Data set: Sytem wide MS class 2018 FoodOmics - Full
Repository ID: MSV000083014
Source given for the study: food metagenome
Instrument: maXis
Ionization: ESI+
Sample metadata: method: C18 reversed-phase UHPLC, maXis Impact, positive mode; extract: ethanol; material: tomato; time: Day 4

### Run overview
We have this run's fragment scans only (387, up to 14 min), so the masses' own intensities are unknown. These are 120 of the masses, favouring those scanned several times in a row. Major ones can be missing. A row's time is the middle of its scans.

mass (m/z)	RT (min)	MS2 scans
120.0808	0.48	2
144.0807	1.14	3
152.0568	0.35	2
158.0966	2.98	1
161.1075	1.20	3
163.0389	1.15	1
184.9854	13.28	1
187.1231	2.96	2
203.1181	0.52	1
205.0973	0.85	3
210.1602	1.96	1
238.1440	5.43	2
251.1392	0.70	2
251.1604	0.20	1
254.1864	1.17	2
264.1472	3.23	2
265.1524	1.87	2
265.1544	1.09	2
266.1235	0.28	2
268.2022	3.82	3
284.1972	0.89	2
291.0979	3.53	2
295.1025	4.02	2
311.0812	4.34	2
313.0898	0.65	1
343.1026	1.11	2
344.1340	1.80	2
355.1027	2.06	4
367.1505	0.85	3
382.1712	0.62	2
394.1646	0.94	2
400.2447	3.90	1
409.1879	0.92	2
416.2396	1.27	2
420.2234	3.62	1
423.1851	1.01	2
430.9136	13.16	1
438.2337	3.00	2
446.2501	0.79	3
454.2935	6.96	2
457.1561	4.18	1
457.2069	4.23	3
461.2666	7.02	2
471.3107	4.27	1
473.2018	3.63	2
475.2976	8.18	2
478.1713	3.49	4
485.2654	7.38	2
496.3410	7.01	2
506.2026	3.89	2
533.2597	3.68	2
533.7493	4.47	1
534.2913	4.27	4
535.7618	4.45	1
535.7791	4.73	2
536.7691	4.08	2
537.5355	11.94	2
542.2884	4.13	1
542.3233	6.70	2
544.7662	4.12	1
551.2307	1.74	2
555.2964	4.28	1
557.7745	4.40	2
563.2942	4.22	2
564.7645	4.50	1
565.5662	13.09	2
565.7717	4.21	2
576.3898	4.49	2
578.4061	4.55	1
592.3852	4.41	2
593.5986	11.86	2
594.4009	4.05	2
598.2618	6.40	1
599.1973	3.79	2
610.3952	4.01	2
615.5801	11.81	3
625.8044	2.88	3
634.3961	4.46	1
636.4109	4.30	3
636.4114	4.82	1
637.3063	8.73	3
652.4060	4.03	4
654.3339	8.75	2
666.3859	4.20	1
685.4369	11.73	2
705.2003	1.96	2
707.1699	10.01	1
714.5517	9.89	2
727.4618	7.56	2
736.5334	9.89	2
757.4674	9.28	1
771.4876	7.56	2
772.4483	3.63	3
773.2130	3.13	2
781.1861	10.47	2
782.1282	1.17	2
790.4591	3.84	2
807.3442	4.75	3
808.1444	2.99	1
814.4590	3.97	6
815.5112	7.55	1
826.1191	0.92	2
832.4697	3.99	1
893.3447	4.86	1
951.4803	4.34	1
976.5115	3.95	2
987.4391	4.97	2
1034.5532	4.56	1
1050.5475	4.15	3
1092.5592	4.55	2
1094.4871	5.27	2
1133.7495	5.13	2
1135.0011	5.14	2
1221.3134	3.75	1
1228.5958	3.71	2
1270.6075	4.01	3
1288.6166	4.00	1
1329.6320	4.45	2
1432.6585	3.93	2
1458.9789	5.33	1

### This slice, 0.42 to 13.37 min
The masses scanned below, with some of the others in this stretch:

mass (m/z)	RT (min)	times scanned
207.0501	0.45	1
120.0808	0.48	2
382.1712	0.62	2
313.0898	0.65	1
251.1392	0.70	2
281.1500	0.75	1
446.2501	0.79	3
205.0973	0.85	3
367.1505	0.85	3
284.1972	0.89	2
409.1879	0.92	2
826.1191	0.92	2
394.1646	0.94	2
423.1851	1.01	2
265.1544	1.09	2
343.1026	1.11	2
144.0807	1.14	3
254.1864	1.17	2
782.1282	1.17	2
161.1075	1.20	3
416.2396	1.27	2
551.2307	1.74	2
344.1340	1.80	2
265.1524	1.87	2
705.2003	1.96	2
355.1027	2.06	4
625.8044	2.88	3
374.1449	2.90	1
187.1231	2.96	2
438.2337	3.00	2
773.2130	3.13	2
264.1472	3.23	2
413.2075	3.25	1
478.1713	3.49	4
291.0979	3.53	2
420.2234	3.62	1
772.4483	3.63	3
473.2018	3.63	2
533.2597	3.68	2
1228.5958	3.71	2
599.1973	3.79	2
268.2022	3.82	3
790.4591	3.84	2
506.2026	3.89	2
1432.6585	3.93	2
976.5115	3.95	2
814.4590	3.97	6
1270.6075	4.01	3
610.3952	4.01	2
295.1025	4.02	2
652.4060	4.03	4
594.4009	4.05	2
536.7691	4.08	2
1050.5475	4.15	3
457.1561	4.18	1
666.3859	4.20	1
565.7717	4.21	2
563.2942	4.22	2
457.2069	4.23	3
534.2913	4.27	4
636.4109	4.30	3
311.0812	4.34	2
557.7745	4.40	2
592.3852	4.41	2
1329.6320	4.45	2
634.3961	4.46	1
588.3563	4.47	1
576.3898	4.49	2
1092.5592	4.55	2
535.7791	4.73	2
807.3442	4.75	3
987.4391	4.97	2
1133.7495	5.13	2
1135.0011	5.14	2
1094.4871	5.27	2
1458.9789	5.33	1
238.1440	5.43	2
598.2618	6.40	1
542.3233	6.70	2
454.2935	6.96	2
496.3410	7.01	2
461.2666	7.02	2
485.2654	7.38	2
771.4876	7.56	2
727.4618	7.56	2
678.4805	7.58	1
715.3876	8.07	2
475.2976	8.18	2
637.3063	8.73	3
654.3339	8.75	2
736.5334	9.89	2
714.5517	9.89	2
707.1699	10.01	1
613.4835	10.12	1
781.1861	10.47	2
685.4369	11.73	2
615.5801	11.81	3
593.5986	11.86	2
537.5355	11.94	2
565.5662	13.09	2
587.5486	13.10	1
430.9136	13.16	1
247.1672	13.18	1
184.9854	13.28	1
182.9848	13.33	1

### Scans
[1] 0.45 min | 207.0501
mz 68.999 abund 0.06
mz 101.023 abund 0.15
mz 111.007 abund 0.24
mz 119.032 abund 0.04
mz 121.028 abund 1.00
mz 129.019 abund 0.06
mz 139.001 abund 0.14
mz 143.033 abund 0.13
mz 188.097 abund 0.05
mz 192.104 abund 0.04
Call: Likely formula C7H10O7 ([M+H]+, ion C7H11O7+).

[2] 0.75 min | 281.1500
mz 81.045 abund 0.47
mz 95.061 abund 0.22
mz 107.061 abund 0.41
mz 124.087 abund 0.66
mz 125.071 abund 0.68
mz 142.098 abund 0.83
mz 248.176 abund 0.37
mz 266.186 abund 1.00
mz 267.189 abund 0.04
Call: Ion formula C14H21N2O4+; adduct and structure open. A better scan would help confirm this. Estimated probability 0.96.
Annotated peaks: m/z 81.045 C4H5N2+; m/z 95.061 C5H7N2+ (C9H14O4 lost); m/z 107.061 C6H7N2+ (C8H14O4 lost); m/z 125.071 C6H9N2O+ (C8H12O3 lost)

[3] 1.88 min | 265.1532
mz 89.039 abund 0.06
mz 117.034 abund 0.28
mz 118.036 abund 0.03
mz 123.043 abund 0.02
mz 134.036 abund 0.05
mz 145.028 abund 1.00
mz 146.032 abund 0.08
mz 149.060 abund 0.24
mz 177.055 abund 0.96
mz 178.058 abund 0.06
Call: [M+H]+ of C14H20N2O3; best candidate, uncertain: Feruloylputrescine, COc1cc(C=CC(=O)NCCCCN)ccc1O. Estimated probability 0.58.
Annotated peaks: m/z 89.039 C7H5+ (C7H16N2O3 lost); m/z 117.034 C8H5O+ (C6H16N2O2 lost); m/z 145.028 C9H5O2+; m/z 149.060 C9H9O2+ (C5H12N2O lost); m/z 177.055 C10H9O3+ (C4H12N2 lost)
Chance of each structure for C14H20N2O3 [M+H]+: 58% Feruloylputrescine, COc1cc(C=CC(=O)NCCCCN)ccc1O; 42% none of these

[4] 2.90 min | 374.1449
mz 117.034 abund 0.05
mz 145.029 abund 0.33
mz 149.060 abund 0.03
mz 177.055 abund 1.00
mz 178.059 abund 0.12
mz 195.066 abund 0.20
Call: Tentatively COc1cc(C=CC(=O)O)ccc1OC1OC(CO)C(O)C(O)C1O or a related isomer (C16H20O9, [M+NH4]+). Estimated probability 0.53.
Annotated peaks: m/z 117.034 C8H5O+; m/z 145.029 C9H5O2+; m/z 177.055 C10H9O3+ (C6H15NO6 lost); m/z 195.066 C10H11O4+ (C6H13NO5 lost)
Chance of each structure for C16H20O9 [M+NH4]+: 48% COc1cc(C=CC(=O)O)ccc1OC1OC(CO)C(O)C(O)C1O; 12% Feruloyl Hexoside, COc1cc(C=CC(=O)OC2OC(CO)C(O)C(O)C2O)ccc1O; 40% none of these

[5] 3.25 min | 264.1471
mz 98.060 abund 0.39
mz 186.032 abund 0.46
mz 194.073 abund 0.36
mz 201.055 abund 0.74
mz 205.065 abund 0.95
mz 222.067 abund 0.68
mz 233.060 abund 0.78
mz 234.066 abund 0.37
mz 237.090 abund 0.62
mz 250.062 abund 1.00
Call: Low-mass fragments fit 98.060 C5H8NO+. Formula: undetermined. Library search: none.

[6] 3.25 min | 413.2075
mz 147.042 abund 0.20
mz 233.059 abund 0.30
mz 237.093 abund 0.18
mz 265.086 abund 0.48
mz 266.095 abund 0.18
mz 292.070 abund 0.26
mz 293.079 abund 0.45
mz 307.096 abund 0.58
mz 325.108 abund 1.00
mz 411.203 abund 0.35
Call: Likely formula C23H28N2O5 ([M+H]+, ion C23H29N2O5+).

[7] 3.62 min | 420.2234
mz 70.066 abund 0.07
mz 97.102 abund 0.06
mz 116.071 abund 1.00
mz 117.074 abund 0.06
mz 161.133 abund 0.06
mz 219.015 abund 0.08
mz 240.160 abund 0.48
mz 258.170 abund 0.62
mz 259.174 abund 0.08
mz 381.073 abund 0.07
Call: Likely formula C19H33NO9 ([M+H]+, ion C19H34NO9+). Estimated probability 0.89.
Annotated peaks: m/z 70.066 C4H8N+; m/z 97.102 C7H13+; m/z 116.071 C5H10NO2+; m/z 161.133 C12H17+; m/z 219.015 C7H7O8+; m/z 240.160 C13H22NO3+ (C6H12O6 lost); m/z 258.170 C13H24NO4+ (C6H10O5 lost)

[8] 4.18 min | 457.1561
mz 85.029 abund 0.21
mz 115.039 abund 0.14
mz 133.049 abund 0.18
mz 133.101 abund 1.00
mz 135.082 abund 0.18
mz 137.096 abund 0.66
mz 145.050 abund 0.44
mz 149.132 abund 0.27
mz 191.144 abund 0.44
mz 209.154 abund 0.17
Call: Ion formula probably C17H29O14+. A better scan would help confirm this. Estimated probability 0.87.
Annotated peaks: m/z 85.029 C4H5O2+; m/z 115.039 C5H7O3+; m/z 133.049 C5H9O4+; m/z 133.101 C10H13+; m/z 137.096 C9H13O+; m/z 145.050 C6H9O4+; m/z 149.132 C11H17+; m/z 191.144 C13H19O+; m/z 209.154 C13H21O2+

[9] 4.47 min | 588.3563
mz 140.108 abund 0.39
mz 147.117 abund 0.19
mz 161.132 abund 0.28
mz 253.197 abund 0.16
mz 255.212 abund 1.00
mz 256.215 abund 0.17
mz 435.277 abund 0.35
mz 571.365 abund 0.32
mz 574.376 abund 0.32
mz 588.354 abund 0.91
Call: Low-mass fragments fit 161.132 C12H17+, 147.117 C11H15+, 140.108 C8H14NO+. Formula: undetermined. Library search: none.

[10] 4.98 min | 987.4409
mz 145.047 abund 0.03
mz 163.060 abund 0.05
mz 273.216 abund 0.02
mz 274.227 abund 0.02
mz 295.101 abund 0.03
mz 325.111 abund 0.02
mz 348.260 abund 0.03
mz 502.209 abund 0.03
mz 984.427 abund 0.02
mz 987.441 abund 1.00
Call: Likely formula C45H72O22 ([M+Na]+, ion C45H72NaO22+). Another ion of the same compound would help confirm this. Estimated probability 0.87.
Annotated peaks: m/z 145.047 C4H10NaO4+; m/z 163.060 C6H11O5+; m/z 295.101 C9H20NaO9+; m/z 325.111 C10H22NaO10+; m/z 987.441 C45H72NaO22+ precursor

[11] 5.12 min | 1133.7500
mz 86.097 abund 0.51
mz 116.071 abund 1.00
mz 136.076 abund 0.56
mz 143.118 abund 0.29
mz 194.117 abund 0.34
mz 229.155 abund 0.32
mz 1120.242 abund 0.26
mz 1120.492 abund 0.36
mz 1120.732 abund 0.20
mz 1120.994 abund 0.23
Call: Low-mass fragments fit 143.118 C7H15N2O+, 116.071 C5H10NO2+, 86.097 C5H12N+. Formula: undetermined. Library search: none.

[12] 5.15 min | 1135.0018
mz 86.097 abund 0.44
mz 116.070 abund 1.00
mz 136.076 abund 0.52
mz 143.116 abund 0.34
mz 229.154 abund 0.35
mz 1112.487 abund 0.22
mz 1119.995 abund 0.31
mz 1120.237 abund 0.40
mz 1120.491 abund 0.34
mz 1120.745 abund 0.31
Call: Low-mass fragments fit 136.076 C8H10NO+, 116.070 C5H10NO2+, 86.097 C5H12N+. Formula: undetermined. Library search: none.

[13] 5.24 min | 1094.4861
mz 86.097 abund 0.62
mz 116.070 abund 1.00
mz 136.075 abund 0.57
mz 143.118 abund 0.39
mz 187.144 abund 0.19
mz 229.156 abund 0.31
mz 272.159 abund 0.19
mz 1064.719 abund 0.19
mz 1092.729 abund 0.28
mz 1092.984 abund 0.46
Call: Low-mass fragments fit 116.070 C5H10NO2+. Formula: undetermined. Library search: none.

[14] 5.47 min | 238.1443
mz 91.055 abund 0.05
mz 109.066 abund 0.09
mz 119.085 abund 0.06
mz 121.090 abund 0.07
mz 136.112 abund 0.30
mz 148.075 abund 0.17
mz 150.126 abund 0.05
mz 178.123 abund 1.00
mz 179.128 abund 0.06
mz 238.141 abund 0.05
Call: Likely formula C13H19NO3 ([M+H]+, ion C13H20NO3+). Estimated probability 0.86.
Annotated peaks: m/z 91.055 C7H7+ (C6H13NO3 lost); m/z 109.066 C7H9O+ (C6H11NO2 lost); m/z 119.085 C9H11+ (C4H9NO3 lost); m/z 136.112 C9H14N+ (C4H6O3 lost); m/z 178.123 C11H16NO+ (C2H4O2 lost); m/z 238.141 C13H20NO3+ precursor

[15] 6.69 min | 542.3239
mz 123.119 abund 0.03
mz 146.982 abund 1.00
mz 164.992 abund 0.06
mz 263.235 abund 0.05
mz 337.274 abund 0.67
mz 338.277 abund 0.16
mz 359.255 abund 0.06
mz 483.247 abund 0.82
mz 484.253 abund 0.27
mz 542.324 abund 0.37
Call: Likely formula C26H50NO7P ([M+Na]+, ion C26H50NNaO7P+). Estimated probability 1.00. Likely class: Glycerophospholipids.
Annotated peaks: m/z 146.982 C2H5NaO4P+; m/z 164.992 C2H7NaO5P+; m/z 263.235 C16H32NaO+; m/z 337.274 C21H37O3+; m/z 359.255 C21H36NaO3+ (C5H14NO4P lost); m/z 483.247 C23H41NaO7P+ (C3H9N lost); m/z 542.324 C26H50NNaO7P+ precursor

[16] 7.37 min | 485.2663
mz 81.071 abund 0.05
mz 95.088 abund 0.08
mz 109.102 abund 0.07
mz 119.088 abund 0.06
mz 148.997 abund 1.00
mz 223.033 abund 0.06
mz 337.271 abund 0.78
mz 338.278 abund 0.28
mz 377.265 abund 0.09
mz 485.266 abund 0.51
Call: Tentatively CCCCCC=CCC=CCCCCCCCC(=O)OCC(O)COP(=O)(O)OCC or a related isomer (C23H43O7P, [M+Na]+). Estimated probability 0.52. Likely class: Glycerophospholipids.
Annotated peaks: m/z 81.071 C6H9+; m/z 109.102 C8H13+; m/z 148.997 C2H7NaO4P+; m/z 223.033 C5H13NaO6P+; m/z 337.271 C19H38NaO3+ (C4H5O4P lost); m/z 377.265 C21H38NaO4+ (C2H5O3P lost); m/z 485.266 C23H43NaO7P+ precursor
Chance of each structure for C23H43O7P [M+Na]+: 35% CCCCCC=CCC=CCCCCCCCC(=O)OCC(O)COP(=O)(O)OCC; 7% CCCCCC=CCC=CCCCCCCCC(=O)OCC(O)COP(=O)(OC)OC (in silico); 58% none of these

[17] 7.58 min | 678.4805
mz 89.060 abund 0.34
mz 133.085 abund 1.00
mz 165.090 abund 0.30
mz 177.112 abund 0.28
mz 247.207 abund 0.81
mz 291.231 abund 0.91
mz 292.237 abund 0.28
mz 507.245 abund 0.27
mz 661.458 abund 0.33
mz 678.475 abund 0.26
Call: Likely formula C35H64O11 ([M+NH4]+, ion C35H68NO11+). Estimated probability 0.75.
Annotated peaks: m/z 89.060 C4H9O2+; m/z 133.085 C6H13O3+; m/z 177.112 C8H17O4+; m/z 247.207 C17H27O+; m/z 291.231 C19H31O2+; m/z 678.475 C35H68NO11+ precursor
Chance of each structure for C35H64O11 [M+NH4]+: 27% CCCCCCCCCc1ccc(OCCOCCOCCOCCOCCOCCOCCOCCOCCOCCO)cc1; 16% CCCCCCC(C)(C)c1ccc(OCCOCCOCCOCCOCCOCCOCCOCCOCCOCCO)cc1; 4% CC(C)CC(C)CC(C)c1ccc(OCCOCCOCCOCCOCCOCCOCCOCCOCCOCCO)cc1; 53% none of these

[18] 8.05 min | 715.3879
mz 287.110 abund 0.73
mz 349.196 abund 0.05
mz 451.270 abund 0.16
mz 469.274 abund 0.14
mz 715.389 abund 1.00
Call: Ion formula probably C34H60NaO14+. Estimated probability 0.52.
Annotated peaks: m/z 287.110 C11H20NaO7+; m/z 349.196 C27H25+; m/z 451.270 C25H39O7+; m/z 715.389 C34H60NaO14+ precursor

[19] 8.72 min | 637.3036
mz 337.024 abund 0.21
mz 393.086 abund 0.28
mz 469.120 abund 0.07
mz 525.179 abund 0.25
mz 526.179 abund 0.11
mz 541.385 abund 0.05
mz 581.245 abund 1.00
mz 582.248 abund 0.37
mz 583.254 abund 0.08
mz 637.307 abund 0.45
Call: Ion formula probably C33H51O8P2+. Estimated probability 0.58.
Annotated peaks: m/z 337.024 C11H15O8P2+; m/z 393.086 C15H23O8P2+; m/z 469.120 C21H27O8P2+ (C12H24 lost); m/z 525.179 C25H35O8P2+ (C8H16 lost); m/z 581.245 C29H43O8P2+ (C4H8 lost); m/z 637.307 C33H51O8P2+ precursor
Chance of each structure for C33H50O8P2 [M+H]+: 47% CC(C)(C)c1ccc(OP2(=O)OCC3(CO2)COP(=O)(Oc2ccc(C(C)(C)C)cc2C(C)(C)C)OC3)c(C(C)(C)C)c1; 53% none of these

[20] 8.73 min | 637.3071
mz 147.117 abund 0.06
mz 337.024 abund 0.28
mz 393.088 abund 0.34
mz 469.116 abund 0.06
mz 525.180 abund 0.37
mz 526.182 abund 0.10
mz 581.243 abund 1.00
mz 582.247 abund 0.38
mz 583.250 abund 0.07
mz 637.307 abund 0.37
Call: Ion formula probably C33H51O8P2+. Estimated probability 0.58.
Annotated peaks: m/z 147.117 C11H15+; m/z 337.024 C11H15O8P2+; m/z 393.088 C15H23O8P2+; m/z 469.116 C21H27O8P2+ (C12H24 lost); m/z 525.180 C25H35O8P2+ (C8H16 lost); m/z 581.243 C29H43O8P2+ (C4H8 lost); m/z 637.307 C33H51O8P2+ precursor
Chance of each structure for C33H50O8P2 [M+H]+: 47% CC(C)(C)c1ccc(OP2(=O)OCC3(CO2)COP(=O)(Oc2ccc(C(C)(C)C)cc2C(C)(C)C)OC3)c(C(C)(C)C)c1; 53% none of these

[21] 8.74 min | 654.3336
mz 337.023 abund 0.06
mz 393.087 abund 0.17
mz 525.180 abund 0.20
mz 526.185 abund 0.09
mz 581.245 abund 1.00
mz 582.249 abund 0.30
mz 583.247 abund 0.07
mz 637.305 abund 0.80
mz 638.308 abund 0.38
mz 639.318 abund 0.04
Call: Ion formula probably C33H54NO8P2+. The call may need more than this one scan. Estimated probability 0.64.
Annotated peaks: m/z 337.023 C11H15O8P2+; m/z 393.087 C15H23O8P2+; m/z 525.180 C25H35O8P2+ (C8H19N lost); m/z 581.245 C29H43O8P2+ (C4H11N lost); m/z 637.305 C33H51O8P2+ (NH3 lost)
Chance of each structure for C33H50O8P2 [M+NH4]+: 30% CC(C)(C)c1ccc(OP2(=O)OCC3(CO2)COP(=O)(Oc2ccc(C(C)(C)C)cc2C(C)(C)C)OC3)c(C(C)(C)C)c1; 70% none of these

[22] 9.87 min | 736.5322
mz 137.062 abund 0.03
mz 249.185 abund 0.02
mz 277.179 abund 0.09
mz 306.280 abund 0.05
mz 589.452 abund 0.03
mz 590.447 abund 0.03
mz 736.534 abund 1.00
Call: Ion formula probably C40H75NNaO9+. A better scan would help confirm this. Estimated probability 0.82.
Annotated peaks: m/z 249.185 C16H25O2+; m/z 306.280 C20H36NO+; m/z 736.534 C40H75NNaO9+ precursor

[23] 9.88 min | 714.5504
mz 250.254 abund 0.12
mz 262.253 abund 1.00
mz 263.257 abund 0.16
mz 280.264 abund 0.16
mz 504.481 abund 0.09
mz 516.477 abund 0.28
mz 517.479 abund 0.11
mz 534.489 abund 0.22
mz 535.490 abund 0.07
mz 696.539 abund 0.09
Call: Tentatively the lipid HexCer 34:2;O3 (C40H75NO9, [M+H]+). Estimated probability 0.53.
Annotated peaks: m/z 250.254 C17H32N+; m/z 262.253 C18H32N+; m/z 280.264 C18H34NO+; m/z 516.477 C34H62NO2+ (C6H14O7 lost); m/z 534.489 C34H64NO3+ (C6H12O6 lost); m/z 696.539 C40H74NO8+ (H2O lost)

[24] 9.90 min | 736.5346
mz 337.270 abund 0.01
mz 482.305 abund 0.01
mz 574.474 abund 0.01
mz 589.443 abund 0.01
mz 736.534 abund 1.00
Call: Appears at about the same time as scan 23, and the two masses fit one molecule, C40H75NO9, as [M+H]+ there and [M+Na]+ here. The ion is then C40H75NNaO9+.
Annotated peaks: m/z 337.270 C19H38NaO3+; m/z 589.443 C34H62NaO6+ (C6H13NO3 lost); m/z 736.534 C40H75NNaO9+ precursor

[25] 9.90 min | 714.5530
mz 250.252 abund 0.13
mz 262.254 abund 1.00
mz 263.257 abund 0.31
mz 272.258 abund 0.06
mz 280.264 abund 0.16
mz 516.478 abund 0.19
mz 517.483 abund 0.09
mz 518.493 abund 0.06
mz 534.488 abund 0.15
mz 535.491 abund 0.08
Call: Tentatively the lipid HexCer 34:2;O3 (C40H75NO9, [M+H]+). Estimated probability 0.53.
Annotated peaks: m/z 250.252 C17H32N+; m/z 262.254 C18H32N+; m/z 272.258 C16H34NO2+; m/z 280.264 C18H34NO+; m/z 516.478 C34H62NO2+ (C6H14O7 lost); m/z 517.483 C31H65O5+ (C9H11NO4 lost); m/z 518.493 C34H64NO2+ (C6H12O7 lost); m/z 534.488 C34H64NO3+ (C6H12O6 lost)

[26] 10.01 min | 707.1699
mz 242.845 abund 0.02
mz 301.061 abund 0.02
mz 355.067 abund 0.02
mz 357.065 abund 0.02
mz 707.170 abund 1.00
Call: Reads as siloxane background ion. A better scan would help confirm this. Estimated probability 0.93.

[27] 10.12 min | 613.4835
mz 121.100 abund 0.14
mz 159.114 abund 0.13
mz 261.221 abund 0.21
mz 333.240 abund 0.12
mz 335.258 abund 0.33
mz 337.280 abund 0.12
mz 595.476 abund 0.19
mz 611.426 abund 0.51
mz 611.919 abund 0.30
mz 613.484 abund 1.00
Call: Ion formula C39H65O5+; adduct and structure open.

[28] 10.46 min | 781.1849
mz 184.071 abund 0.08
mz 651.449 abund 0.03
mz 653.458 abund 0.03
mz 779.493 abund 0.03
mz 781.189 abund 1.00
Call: Reads as siloxane background ion. A better scan would help confirm this. Estimated probability 0.93.

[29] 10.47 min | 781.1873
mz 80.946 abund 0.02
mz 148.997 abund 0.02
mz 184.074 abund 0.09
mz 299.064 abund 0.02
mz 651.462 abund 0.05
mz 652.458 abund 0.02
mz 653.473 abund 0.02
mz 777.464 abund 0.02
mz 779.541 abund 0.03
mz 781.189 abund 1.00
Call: Reads as siloxane background ion. A better scan would help confirm this. Estimated probability 0.93.

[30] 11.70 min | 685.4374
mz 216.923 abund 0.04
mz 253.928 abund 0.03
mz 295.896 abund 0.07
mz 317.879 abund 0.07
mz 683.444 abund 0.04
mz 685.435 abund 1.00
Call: Ion formula C42H63NaO4P+; adduct and structure open. Another ion of the same compound would help confirm this.

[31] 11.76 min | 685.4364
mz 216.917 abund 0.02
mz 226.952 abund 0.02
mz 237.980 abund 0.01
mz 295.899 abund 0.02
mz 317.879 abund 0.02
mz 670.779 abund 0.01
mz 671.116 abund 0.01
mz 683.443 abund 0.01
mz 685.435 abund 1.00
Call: Ion formula C42H63NaO4P+; adduct and structure open. Another ion of the same compound would help confirm this.

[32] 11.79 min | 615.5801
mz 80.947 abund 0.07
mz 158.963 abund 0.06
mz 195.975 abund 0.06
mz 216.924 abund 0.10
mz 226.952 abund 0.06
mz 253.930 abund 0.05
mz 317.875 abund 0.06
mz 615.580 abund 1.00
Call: Ion formula C38H76N2NaO2+; adduct and structure open. Another ion of the same compound would help confirm this.

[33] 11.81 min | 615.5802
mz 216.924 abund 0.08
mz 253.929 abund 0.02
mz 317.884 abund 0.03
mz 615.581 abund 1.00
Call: Reads as inorganic or metal-containing ion. A better scan would help confirm this. Estimated probability 0.78.

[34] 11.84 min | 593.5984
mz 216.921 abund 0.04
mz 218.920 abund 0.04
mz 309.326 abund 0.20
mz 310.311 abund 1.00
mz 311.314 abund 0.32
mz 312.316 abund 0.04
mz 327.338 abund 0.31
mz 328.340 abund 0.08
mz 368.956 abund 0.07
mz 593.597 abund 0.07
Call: [M+H]+ of C38H76N2O2; probably CCCCCCCCCCCCCCCCCC(=O)NCCNC(=O)CCCCCCCCCCCCCCCCC or a near isomer. Estimated probability 0.75.
Annotated peaks: m/z 309.326 C20H41N2+; m/z 310.311 C20H40NO+; m/z 327.338 C20H43N2O+; m/z 593.597 C38H77N2O2+ precursor

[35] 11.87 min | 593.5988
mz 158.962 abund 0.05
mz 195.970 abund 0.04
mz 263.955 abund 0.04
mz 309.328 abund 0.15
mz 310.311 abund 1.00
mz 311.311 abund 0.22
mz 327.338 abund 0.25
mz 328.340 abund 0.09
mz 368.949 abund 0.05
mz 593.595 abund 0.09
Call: [M+H]+ of C38H76N2O2; probably CCCCCCCCCCCCCCCCCC(=O)NCCNC(=O)CCCCCCCCCCCCCCCCC or a near isomer. Estimated probability 0.75.
Annotated peaks: m/z 309.328 C20H41N2+; m/z 310.311 C20H40NO+; m/z 327.338 C20H43N2O+; m/z 593.595 C38H77N2O2+ precursor

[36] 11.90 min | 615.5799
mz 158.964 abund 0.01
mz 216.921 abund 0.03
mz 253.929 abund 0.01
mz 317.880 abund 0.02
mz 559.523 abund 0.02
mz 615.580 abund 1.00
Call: Comes out with scan 34, and the two masses fit one molecule, C38H76N2O2, as [M+H]+ there and [M+Na]+ here. That would make the ion C38H76N2NaO2+.

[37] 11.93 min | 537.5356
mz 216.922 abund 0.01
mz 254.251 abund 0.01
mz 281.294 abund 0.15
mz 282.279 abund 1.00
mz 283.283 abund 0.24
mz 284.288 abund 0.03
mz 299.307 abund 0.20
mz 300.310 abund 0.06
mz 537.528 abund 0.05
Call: Tentatively N-[2-(hexadecanoylamino)ethyl]hexadecanamide, CCCCCCCCCCCCCCCC(=O)NCCNC(=O)CCCCCCCCCCCCCCC or a related isomer (C34H68N2O2, [M+H]+). A better scan would help confirm this. Estimated probability 0.60.
Annotated peaks: m/z 282.279 C18H36NO+; m/z 299.307 C18H39N2O+

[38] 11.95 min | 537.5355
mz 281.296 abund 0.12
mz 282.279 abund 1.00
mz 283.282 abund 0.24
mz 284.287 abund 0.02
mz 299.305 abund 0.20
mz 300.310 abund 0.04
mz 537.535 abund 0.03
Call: Tentatively N-[2-(hexadecanoylamino)ethyl]hexadecanamide, CCCCCCCCCCCCCCCC(=O)NCCNC(=O)CCCCCCCCCCCCCCC or a related isomer (C34H68N2O2, [M+H]+). Estimated probability 0.68.
Annotated peaks: m/z 281.296 C18H37N2+; m/z 282.279 C18H36NO+; m/z 299.305 C18H39N2O+; m/z 537.535 C34H69N2O2+ precursor

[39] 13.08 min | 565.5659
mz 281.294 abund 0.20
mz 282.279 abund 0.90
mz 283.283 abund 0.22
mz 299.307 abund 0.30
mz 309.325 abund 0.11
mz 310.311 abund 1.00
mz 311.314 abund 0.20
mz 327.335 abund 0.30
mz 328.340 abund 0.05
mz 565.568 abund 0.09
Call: [M+H]+ of C36H72N2O2; probably N-[2-(hexadecanoylamino)ethyl]octadecanamide, CCCCCCCCCCCCCCCCCC(=O)NCCNC(=O)CCCCCCCCCCCCCCC or a near isomer. Estimated probability 0.73.
Annotated peaks: m/z 281.294 C18H37N2+; m/z 282.279 C18H36NO+; m/z 299.307 C18H39N2O+; m/z 309.325 C20H41N2+; m/z 310.311 C20H40NO+; m/z 565.568 C36H73N2O2+ precursor

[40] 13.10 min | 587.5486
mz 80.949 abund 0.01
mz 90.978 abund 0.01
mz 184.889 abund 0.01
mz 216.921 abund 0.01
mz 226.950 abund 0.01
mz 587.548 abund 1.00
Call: Elutes with scan 39, and together they fit one molecule, C36H72N2O2, as [M+H]+ there and [M+Na]+ here. That would make the ion C36H72N2NaO2+.

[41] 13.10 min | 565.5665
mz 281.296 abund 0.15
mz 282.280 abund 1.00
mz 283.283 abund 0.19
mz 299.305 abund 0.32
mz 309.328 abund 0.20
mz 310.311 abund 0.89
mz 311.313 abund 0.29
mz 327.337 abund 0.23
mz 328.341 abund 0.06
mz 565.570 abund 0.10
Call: [M+H]+ of C36H72N2O2; probably N-[2-(hexadecanoylamino)ethyl]octadecanamide, CCCCCCCCCCCCCCCCCC(=O)NCCNC(=O)CCCCCCCCCCCCCCC or a near isomer. Estimated probability 0.73.
Annotated peaks: m/z 281.296 C18H37N2+; m/z 282.280 C18H36NO+; m/z 299.305 C18H39N2O+; m/z 309.328 C20H41N2+; m/z 310.311 C20H40NO+; m/z 327.337 C20H43N2O+; m/z 565.570 C36H73N2O2+ precursor

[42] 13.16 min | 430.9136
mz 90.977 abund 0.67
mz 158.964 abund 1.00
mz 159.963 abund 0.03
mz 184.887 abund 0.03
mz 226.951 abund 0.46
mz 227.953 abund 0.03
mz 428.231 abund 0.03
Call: Reads as salt cluster ion. Estimated probability 0.84.

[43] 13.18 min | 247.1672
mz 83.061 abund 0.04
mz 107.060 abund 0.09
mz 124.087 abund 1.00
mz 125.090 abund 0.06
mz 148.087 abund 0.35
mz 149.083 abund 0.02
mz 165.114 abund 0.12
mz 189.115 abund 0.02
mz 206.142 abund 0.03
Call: Ion formula probably C12H19N6+. Estimated probability 0.74.
Annotated peaks: m/z 83.061 C4H7N2+ (C8H12N4 lost); m/z 107.060 C6H7N2+ (C6H12N4 lost); m/z 124.087 C6H10N3+ (C6H9N3 lost); m/z 148.087 C8H10N3+ (C4H9N3 lost); m/z 165.114 C8H13N4+ (C4H6N2 lost)

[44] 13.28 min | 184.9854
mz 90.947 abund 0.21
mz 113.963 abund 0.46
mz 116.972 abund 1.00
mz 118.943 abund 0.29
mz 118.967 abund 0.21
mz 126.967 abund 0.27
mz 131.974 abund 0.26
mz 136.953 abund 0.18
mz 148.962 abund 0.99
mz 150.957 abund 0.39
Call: Reads as inorganic or metal-containing ion. Estimated probability 0.80.

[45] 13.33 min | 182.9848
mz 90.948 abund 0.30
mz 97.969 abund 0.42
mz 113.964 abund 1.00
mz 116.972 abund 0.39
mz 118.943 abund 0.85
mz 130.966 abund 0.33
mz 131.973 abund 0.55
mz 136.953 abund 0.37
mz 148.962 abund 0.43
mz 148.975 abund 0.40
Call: Reads as inorganic or metal-containing ion. Estimated probability 0.80.

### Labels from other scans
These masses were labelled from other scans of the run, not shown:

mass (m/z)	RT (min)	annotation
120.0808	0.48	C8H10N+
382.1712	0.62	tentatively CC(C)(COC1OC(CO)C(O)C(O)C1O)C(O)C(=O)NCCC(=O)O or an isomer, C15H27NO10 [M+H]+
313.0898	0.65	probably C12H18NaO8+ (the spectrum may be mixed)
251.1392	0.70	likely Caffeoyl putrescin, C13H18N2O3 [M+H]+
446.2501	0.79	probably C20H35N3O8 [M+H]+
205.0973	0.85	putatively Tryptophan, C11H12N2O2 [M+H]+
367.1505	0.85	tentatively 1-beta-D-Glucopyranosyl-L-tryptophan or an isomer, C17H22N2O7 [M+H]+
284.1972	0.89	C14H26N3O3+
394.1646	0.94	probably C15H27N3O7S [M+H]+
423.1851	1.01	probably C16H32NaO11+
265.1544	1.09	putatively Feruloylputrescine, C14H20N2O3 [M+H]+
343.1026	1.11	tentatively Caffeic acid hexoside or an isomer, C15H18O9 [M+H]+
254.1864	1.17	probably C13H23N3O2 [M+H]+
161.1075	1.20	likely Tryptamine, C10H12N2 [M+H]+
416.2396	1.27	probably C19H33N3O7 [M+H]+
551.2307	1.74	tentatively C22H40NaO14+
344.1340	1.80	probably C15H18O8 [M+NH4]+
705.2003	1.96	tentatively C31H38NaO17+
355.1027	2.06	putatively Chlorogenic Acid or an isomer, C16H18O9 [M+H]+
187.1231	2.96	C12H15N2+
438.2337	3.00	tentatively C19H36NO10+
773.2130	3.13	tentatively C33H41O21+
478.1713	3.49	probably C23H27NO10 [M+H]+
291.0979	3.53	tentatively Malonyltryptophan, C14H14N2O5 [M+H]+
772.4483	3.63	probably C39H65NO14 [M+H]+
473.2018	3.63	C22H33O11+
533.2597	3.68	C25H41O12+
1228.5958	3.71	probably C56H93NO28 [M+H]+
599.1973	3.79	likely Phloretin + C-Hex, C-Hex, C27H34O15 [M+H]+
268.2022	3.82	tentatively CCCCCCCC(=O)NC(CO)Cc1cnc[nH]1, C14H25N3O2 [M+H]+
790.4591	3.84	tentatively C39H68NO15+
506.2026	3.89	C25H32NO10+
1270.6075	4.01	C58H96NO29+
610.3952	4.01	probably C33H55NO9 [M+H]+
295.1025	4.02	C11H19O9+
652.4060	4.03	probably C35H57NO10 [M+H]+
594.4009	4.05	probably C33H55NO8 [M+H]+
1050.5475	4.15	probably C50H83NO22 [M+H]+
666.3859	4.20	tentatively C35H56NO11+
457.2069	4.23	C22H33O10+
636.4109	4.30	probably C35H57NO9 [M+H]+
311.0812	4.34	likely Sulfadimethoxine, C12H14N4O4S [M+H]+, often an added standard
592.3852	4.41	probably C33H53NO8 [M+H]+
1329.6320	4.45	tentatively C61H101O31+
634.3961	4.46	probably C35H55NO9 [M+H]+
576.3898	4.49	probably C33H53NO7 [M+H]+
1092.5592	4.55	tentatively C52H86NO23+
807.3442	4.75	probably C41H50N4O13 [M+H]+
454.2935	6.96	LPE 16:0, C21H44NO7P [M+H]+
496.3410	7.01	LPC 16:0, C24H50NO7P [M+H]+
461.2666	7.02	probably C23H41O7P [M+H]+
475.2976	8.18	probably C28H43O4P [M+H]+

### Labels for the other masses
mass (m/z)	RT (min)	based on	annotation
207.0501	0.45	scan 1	probably C7H10O7 [M+H]+
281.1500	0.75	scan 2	probably C14H21N2O4+
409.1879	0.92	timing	probably [2M+H]+ of the molecule that gives 205.0973 (putatively Tryptophan)
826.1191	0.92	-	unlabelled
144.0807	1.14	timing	probably [M+H-NH3]+ of the molecule that gives 161.1075 (likely Tryptamine)
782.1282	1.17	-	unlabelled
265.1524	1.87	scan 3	tentatively Feruloylputrescine, C14H20N2O3 [M+H]+
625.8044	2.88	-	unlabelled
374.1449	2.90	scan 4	tentatively COc1cc(C=CC(=O)O)ccc1OC1OC(CO)C(O)C(O)C1O or an isomer, C16H20O9 [M+NH4]+
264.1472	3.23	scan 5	unlabelled
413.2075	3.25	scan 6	probably C23H28N2O5 [M+H]+
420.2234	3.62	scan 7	probably C19H33NO9 [M+H]+
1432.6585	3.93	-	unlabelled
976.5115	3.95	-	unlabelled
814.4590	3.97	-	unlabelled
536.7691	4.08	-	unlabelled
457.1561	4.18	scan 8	tentatively C17H29O14+
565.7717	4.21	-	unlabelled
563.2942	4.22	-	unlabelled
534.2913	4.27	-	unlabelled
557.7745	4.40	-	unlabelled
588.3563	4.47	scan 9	unlabelled
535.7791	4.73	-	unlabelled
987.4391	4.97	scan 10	probably C45H72O22 [M+Na]+
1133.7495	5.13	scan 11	unlabelled
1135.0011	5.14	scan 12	unlabelled
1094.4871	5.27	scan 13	unlabelled
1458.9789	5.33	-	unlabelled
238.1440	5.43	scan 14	probably C13H19NO3 [M+H]+
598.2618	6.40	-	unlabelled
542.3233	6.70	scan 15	probably C26H50NO7P [M+Na]+
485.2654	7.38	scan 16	tentatively CCCCCC=CCC=CCCCCCCCC(=O)OCC(O)COP(=O)(O)OCC or an isomer, C23H43O7P [M+Na]+
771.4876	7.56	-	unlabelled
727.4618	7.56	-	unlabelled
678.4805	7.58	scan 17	probably C35H64O11 [M+NH4]+
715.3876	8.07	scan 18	tentatively C34H60NaO14+
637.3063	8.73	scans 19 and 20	tentatively C33H51O8P2+
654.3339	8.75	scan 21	tentatively C33H54NO8P2+
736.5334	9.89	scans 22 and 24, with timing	probably [M+Na]+ of the molecule that gives 714.5517 (tentatively HexCer 34:2;O3)
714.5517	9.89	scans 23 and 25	tentatively HexCer 34:2;O3, C40H75NO9 [M+H]+
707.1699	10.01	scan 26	probably a siloxane background ion
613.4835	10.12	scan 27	probably C39H65O5+
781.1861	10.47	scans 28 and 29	probably a siloxane background ion
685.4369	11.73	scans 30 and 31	probably C42H63NaO4P+
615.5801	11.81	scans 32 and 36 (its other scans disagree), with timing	probably [M+Na]+ of the molecule that gives 593.5986 (C38H76N2O2), usually a lab contaminant
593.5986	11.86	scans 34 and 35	likely CCCCCCCCCCCCCCCCCC(=O)NCCNC(=O)CCCCCCCCCCCCCCCCC or an isomer, C38H76N2O2 [M+H]+, usually a lab contaminant
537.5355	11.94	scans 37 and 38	tentatively N-[2-(hexadecanoylamino)ethyl]hexadecanamide or an isomer, C34H68N2O2 [M+H]+, usually a lab contaminant
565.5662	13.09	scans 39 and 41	likely N-[2-(hexadecanoylamino)ethyl]octadecanamide or an isomer, C36H72N2O2 [M+H]+, usually a lab contaminant
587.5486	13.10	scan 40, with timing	probably [M+Na]+ of the molecule that gives 565.5662 (likely N-[2-(hexadecanoylamino)ethyl]octadecanamide or an isomer), usually a lab contaminant
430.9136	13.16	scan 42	probably a salt cluster ion
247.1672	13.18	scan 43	tentatively C12H19N6+
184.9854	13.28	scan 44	probably an inorganic or metal-containing ion
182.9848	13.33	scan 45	probably an inorganic or metal-containing ion

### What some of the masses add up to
- At 0.85 min, 2 masses probably come from one molecule, putatively Tryptophan (C11H12N2O2): 205.0973 [M+H]+ and 409.1879 [2M+H]+.
- At 1.20 min, 2 masses probably come from one molecule, likely Tryptamine (C10H12N2): 161.1075 [M+H]+ and 144.0807 [M+H-NH3]+.
- At 9.89 min, 2 masses probably come from one molecule, tentatively HexCer 34:2;O3 (C40H75NO9): 714.5517 [M+H]+ and 736.5334 [M+Na]+.
- At 11.86 min, 2 masses probably come from one molecule, likely CCCCCCCCCCCCCCCCCC(=O)NCCNC(=O)CCCCCCCCCCCCCCCCC or an isomer (C38H76N2O2), usually a lab contaminant: 593.5986 [M+H]+ and 615.5801 [M+Na]+.
- At 13.09 min, 2 masses probably come from one molecule, likely N-[2-(hexadecanoylamino)ethyl]octadecanamide or an isomer (C36H72N2O2), usually a lab contaminant: 565.5662 [M+H]+ and 587.5486 [M+Na]+.